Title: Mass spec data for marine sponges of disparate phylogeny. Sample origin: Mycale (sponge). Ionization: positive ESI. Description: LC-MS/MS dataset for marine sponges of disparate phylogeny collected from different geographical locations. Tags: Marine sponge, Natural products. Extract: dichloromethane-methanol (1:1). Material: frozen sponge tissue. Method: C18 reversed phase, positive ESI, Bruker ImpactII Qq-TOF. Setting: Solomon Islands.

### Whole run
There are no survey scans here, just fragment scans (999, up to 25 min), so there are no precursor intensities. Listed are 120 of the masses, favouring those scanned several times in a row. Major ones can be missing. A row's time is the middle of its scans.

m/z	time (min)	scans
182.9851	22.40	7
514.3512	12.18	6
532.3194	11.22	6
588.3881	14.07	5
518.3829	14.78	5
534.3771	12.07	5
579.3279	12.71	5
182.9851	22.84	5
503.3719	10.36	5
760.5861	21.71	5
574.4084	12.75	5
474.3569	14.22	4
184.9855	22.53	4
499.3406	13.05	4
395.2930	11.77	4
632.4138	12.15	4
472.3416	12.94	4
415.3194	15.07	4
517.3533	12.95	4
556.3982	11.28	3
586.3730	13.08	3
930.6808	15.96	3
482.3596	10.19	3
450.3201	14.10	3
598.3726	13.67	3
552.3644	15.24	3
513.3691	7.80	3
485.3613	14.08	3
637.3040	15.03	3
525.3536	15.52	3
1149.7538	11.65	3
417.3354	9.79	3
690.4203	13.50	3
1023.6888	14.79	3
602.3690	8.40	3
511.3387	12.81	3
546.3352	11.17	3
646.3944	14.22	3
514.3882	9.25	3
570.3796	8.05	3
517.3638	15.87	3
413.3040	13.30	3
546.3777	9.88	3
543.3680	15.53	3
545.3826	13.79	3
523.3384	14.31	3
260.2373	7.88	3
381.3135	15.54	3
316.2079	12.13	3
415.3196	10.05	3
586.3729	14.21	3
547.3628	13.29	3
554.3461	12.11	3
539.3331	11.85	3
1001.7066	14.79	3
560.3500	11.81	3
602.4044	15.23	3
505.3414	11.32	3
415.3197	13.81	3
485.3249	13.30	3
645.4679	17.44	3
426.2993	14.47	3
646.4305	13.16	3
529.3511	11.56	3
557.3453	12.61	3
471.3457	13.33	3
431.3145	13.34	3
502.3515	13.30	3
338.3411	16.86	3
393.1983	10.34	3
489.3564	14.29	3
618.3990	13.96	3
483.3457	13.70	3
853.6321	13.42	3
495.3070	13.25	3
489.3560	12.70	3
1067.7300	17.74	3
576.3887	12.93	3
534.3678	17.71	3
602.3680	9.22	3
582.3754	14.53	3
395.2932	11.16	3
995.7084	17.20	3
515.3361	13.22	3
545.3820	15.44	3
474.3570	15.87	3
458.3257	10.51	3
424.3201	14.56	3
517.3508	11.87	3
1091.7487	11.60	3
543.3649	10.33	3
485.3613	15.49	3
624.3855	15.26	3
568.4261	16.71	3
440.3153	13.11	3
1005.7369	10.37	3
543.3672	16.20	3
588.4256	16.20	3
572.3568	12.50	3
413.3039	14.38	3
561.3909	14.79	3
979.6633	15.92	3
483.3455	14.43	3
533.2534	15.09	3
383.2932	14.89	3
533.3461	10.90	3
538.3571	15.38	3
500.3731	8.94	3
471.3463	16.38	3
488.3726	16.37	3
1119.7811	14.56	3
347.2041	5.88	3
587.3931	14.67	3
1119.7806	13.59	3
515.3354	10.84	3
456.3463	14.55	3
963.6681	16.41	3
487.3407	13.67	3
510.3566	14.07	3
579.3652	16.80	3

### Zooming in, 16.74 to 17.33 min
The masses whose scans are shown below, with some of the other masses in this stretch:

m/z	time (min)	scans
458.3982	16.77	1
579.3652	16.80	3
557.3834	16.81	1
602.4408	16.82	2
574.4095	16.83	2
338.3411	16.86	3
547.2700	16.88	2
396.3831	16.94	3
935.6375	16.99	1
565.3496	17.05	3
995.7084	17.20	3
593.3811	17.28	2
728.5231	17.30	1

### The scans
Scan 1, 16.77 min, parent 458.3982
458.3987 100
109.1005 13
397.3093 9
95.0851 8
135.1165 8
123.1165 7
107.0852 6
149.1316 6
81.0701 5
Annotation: The ion is C30H52NO2+.
Assigned peaks: 458.3987 precursor; 149.1316 C11H17+; 109.1005 C8H13+; 107.0852 C8H11+; 95.0851 C7H11+; 81.0701 C6H9+

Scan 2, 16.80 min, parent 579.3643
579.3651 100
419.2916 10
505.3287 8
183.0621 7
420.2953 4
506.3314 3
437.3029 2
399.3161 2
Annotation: Tentatively CCC(=O)OC(C)CC(=O)OC1CC2C3(C)CCCC(C)(CC)C3CCC2(C)C2CC=C(C(C)=O)C(C=O)C12C or a related isomer (C34H52O6, [M+Na]+). Likely class: Prenol lipids.
Possible structures for C34H52O6 [M+Na]+ (probability): CCC(=O)OC(C)CC(=O)OC1CC2C3(C)CCCC(C)(CC)C3CCC2(C)C2CC=C(C(C)=O)C(C=O)C12C (37%); CCOC(=O)C(C)CC(=O)OC1CC2C3(C)CCCC(C)(CC)C3CCC2(C)C2CC=C(C(C)=O)C(C=O)C12C (4%); something else (59%)
Assigned peaks: 579.3651 precursor; 183.0621 C7H12NaO4+

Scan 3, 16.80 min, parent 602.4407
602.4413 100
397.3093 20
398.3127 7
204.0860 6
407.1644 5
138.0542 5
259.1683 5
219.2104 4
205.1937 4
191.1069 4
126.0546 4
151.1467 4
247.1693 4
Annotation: Best ion formula, uncertain: C36H60NO6+.
Assigned peaks: 602.4413 precursor; 397.3093 C27H41O2+; 259.1683 C17H23O2+; 247.1693 C16H23O2+; 219.2104 C16H27+; 204.0860 C8H14NO5+; 191.1069 C12H15O2+; 138.0542 C7H8NO2+; 126.0546 C6H8NO2+

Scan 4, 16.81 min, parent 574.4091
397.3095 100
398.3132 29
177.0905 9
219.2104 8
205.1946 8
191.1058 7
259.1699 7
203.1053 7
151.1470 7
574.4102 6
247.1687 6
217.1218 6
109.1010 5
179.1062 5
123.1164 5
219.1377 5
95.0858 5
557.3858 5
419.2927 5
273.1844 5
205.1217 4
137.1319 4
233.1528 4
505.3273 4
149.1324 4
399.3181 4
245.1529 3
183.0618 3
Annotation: Elutes with scan 2, and together they fit one molecule, C34H52O6, as [M+Na]+ there and [M+NH4]+ here. So this ion is probably C34H56NO6+.
Assigned peaks: 574.4102 precursor; 557.3858 C34H53O6+ loss of NH3; 397.3095 C27H41O2+; 273.1844 C18H25O2+; 259.1699 C17H23O2+; 247.1687 C16H23O2+; 219.2104 C16H27+; 219.1377 C14H19O2+; 217.1218 C14H17O2+; 205.1217 C13H17O2+; 203.1053 C13H15O2+; 191.1058 C12H15O2+; 179.1062 C11H15O2+; 177.0905 C11H13O2+; 109.1010 C8H13+; 95.0858 C7H11+

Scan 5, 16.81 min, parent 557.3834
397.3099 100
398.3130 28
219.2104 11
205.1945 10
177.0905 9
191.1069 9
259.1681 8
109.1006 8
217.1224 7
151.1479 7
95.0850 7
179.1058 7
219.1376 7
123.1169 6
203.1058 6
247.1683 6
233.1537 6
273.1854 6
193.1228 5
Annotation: Comes out with scan 2, and together they fit one molecule, C34H52O6, as [M+Na]+ there and [M+H]+ here. That would make the ion C34H53O6+.
Possible structures for C34H52O6 [M+H]+ (probability): CCC(CC(=O)OC1CC2C3(C)CCCC(C)(CC)C3CCC2(C)C2CC=C(C(C)=O)C(C=O)C12C)OC(C)=O (12%); CCC(=O)OC(C)CC(=O)OC1CC2C3(C)CCCC(C)(CC)C3CCC2(C)C2CC=C(C(C)=O)C(C=O)C12C (6%); something else (82%)
Assigned peaks: 397.3099 C27H41O2+; 273.1854 C18H25O2+; 259.1681 C17H23O2+; 247.1683 C16H23O2+; 233.1537 C15H21O2+; 219.2104 C16H27+; 219.1376 C14H19O2+; 217.1224 C14H17O2+; 203.1058 C13H15O2+; 193.1228 C12H17O2+; 191.1069 C12H15O2+; 179.1058 C11H15O2+; 177.0905 C11H13O2+; 109.1006 C8H13+; 95.0850 C7H11+

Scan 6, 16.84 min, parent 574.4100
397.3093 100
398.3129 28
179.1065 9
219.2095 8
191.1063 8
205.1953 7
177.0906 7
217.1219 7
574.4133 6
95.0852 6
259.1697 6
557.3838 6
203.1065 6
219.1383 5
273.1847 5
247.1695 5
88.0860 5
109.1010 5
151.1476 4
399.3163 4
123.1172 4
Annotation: Appears at about the same time as scan 2, and together they fit one molecule, C34H52O6, as [M+Na]+ there and [M+NH4]+ here. The ion is then C34H56NO6+.
Assigned peaks: 574.4133 precursor; 557.3838 C34H53O6+ loss of NH3; 397.3093 C27H41O2+; 273.1847 C18H25O2+; 259.1697 C17H23O2+; 247.1695 C16H23O2+; 219.2095 C16H27+; 219.1383 C14H19O2+; 217.1219 C14H17O2+; 203.1065 C13H15O2+; 191.1063 C12H15O2+; 179.1065 C11H15O2+; 177.0906 C11H13O2+; 109.1010 C8H13+; 95.0852 C7H11+

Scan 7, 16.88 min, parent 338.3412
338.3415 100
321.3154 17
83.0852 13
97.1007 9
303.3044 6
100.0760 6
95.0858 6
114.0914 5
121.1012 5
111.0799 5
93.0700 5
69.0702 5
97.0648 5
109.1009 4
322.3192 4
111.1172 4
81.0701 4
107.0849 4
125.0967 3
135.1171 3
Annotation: [M+H]+ of FA 22:1 amide, C22H43NO.
Assigned peaks: 338.3415 precursor; 321.3154 C22H41O+ loss of NH3; 303.3044 C22H39+ loss of H2O + NH3; 125.0967 C8H13O+; 114.0914 C6H12NO+; 111.1172 C8H15+; 111.0799 C7H11O+; 109.1009 C8H13+; 107.0849 C8H11+; 100.0760 C5H10NO+; 97.1007 C7H13+; 97.0648 C6H9O+; 95.0858 C7H11+; 93.0700 C7H9+; 83.0852 C6H11+; 81.0701 C6H9+; 69.0702 C5H9+

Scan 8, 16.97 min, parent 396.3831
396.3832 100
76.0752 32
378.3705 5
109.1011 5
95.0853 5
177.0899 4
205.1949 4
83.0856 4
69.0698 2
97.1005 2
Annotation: Probably FA 22:1 amide of isopropanolamine, C25H49NO2, as [M+H]+.
Assigned peaks: 396.3832 precursor; 378.3705 C25H48NO+ loss of H2O; 109.1011 C8H13+; 97.1005 C7H13+; 95.0853 C7H11+; 83.0856 C6H11+; 76.0752 C3H10NO+; 69.0698 C5H9+

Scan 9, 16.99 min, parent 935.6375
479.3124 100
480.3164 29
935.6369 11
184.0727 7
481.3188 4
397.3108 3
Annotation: Best ion formula, uncertain: C58H88NaO8+.

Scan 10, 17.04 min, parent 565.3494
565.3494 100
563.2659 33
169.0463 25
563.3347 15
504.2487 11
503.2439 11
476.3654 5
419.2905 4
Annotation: C33H50NaO6+; most likely C33H50O6 as [M+Na]+. No structure assigned.

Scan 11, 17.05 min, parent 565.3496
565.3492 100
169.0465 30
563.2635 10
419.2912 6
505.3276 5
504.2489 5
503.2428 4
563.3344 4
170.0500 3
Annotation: C33H50NaO6+; most likely C33H50O6 as [M+Na]+. No structure assigned. Likely class: Prenol lipids.
Possible structures for C33H50O6 [M+Na]+ (probability): CCC1(C)CCCC2(C)C1CCC1(C)C2CC(OC(=O)CC(C)OC(C)=O)C2(C)C(C=O)C(C(C)=O)=CCC12 (11%); something else (89%)
Assigned peaks: 565.3492 precursor; 505.3276 C31H46NaO4+ loss of C2H4O2; 419.2912 C27H40NaO2+; 169.0465 C6H10NaO4+

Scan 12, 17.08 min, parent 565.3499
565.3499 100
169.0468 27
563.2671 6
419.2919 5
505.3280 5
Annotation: C33H50NaO6+; most likely C33H50O6 as [M+Na]+. No structure assigned. Likely class: Prenol lipids.
Possible structures for C33H50O6 [M+Na]+ (probability): CCC1(C)CCCC2(C)C1CCC1(C)C2CC(OC(=O)CC(C)OC(C)=O)C2(C)C(C=O)C(C(C)=O)=CCC12 (11%); something else (89%)
Assigned peaks: 565.3499 precursor; 505.3280 C31H46NaO4+ loss of C2H4O2; 419.2919 C27H40NaO2+; 169.0468 C6H10NaO4+

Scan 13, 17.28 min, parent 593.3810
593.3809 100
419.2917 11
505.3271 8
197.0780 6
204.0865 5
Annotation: C35H54NaO6+; most likely C35H54O6 as [M+Na]+. No structure assigned.
Possible structures for C35H54O6 [M+Na]+ (probability): CCCC(=O)OC(C)CC(=O)OC1CC2C3(C)CCCC(C)(CC)C3CCC2(C)C2CC=C(C(C)=O)C(C=O)C12C (in silico) (12%); CCCC(=O)OC(C)CC(=O)OC1CC2C3(C)CCCC(C)(CC)C3CCC2(C)C2CCC3=C(C(=O)OC3C)C12C (in silico) (5%); CCCC(=O)OC(C)CC(=O)OC1CC2C3(C)CCCC(C)(CC)C3CCC2(C)C2CC=C(C(C)=O)C3C(O)CC132 (in silico) (3%); something else (80%)
Assigned peaks: 593.3809 precursor; 197.0780 C8H14NaO4+

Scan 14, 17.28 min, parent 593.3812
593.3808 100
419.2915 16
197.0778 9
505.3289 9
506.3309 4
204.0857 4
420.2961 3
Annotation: C35H54NaO6+; most likely C35H54O6 as [M+Na]+. No structure assigned.
Possible structures for C35H54O6 [M+Na]+ (probability): CCCC(=O)OC(C)CC(=O)OC1CC2C3(C)CCCC(C)(CC)C3CCC2(C)C2CC=C(C(C)=O)C(C=O)C12C (in silico) (12%); CCCC(=O)OC(C)CC(=O)OC1CC2C3(C)CCCC(C)(CC)C3CCC2(C)C2CCC3=C(C(=O)OC3C)C12C (in silico) (5%); CCCC(=O)OC(C)CC(=O)OC1CC2C3(C)CCCC(C)(CC)C3CCC2(C)C2CC=C(C(C)=O)C3C(O)CC132 (in silico) (3%); something else (80%)
Assigned peaks: 593.3808 precursor; 197.0778 C8H14NaO4+

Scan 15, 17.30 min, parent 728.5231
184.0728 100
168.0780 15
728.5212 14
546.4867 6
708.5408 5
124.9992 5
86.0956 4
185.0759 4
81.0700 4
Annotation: Level 3: PC 32:3 | C40H74NO8P | [M+H]+.
Assigned peaks: 728.5212 precursor; 546.4867 C35H64NO3+; 184.0728 C5H15NO4P+; 168.0780 C5H15NO3P+; 124.9992 C2H6O4P+; 86.0956 C5H12N+

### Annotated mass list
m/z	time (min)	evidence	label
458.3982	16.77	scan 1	C30H52NO2+
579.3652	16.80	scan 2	tentatively CCC(=O)OC(C)CC(=O)OC1CC2C3(C)CCCC(C)(CC)C3CCC2(C)C2CC=C(C(C)=O)C(C=O)C12C or an isomer, C34H52O6 [M+Na]+
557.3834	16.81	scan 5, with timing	probably [M+H]+ of the molecule that gives 579.3652 (C34H52O6)
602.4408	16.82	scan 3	tentatively C36H60NO6+
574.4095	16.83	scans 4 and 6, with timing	probably [M+NH4]+ of the molecule that gives 579.3652 (C34H52O6)
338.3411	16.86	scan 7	FA 22:1 amide, C22H43NO [M+H]+, usually a lab contaminant
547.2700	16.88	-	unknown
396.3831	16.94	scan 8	likely FA 22:1 amide of isopropanolamine, C25H49NO2 [M+H]+
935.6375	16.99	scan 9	tentatively C58H88NaO8+
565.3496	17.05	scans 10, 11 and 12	probably C33H50O6 [M+Na]+
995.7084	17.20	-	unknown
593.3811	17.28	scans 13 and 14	probably C35H54O6 [M+Na]+
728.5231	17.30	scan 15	PC 32:3, C40H74NO8P [M+H]+

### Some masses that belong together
- At 16.80 min, 3 masses probably come from one molecule, tentatively CCC(=O)OC(C)CC(=O)OC1CC2C3(C)CCCC(C)(CC)C3CCC2(C)C2CC=C(C(C)=O)C(C=O)C12C or an isomer (C34H52O6): 579.3652 [M+Na]+, 557.3834 [M+H]+ and 574.4095 [M+NH4]+.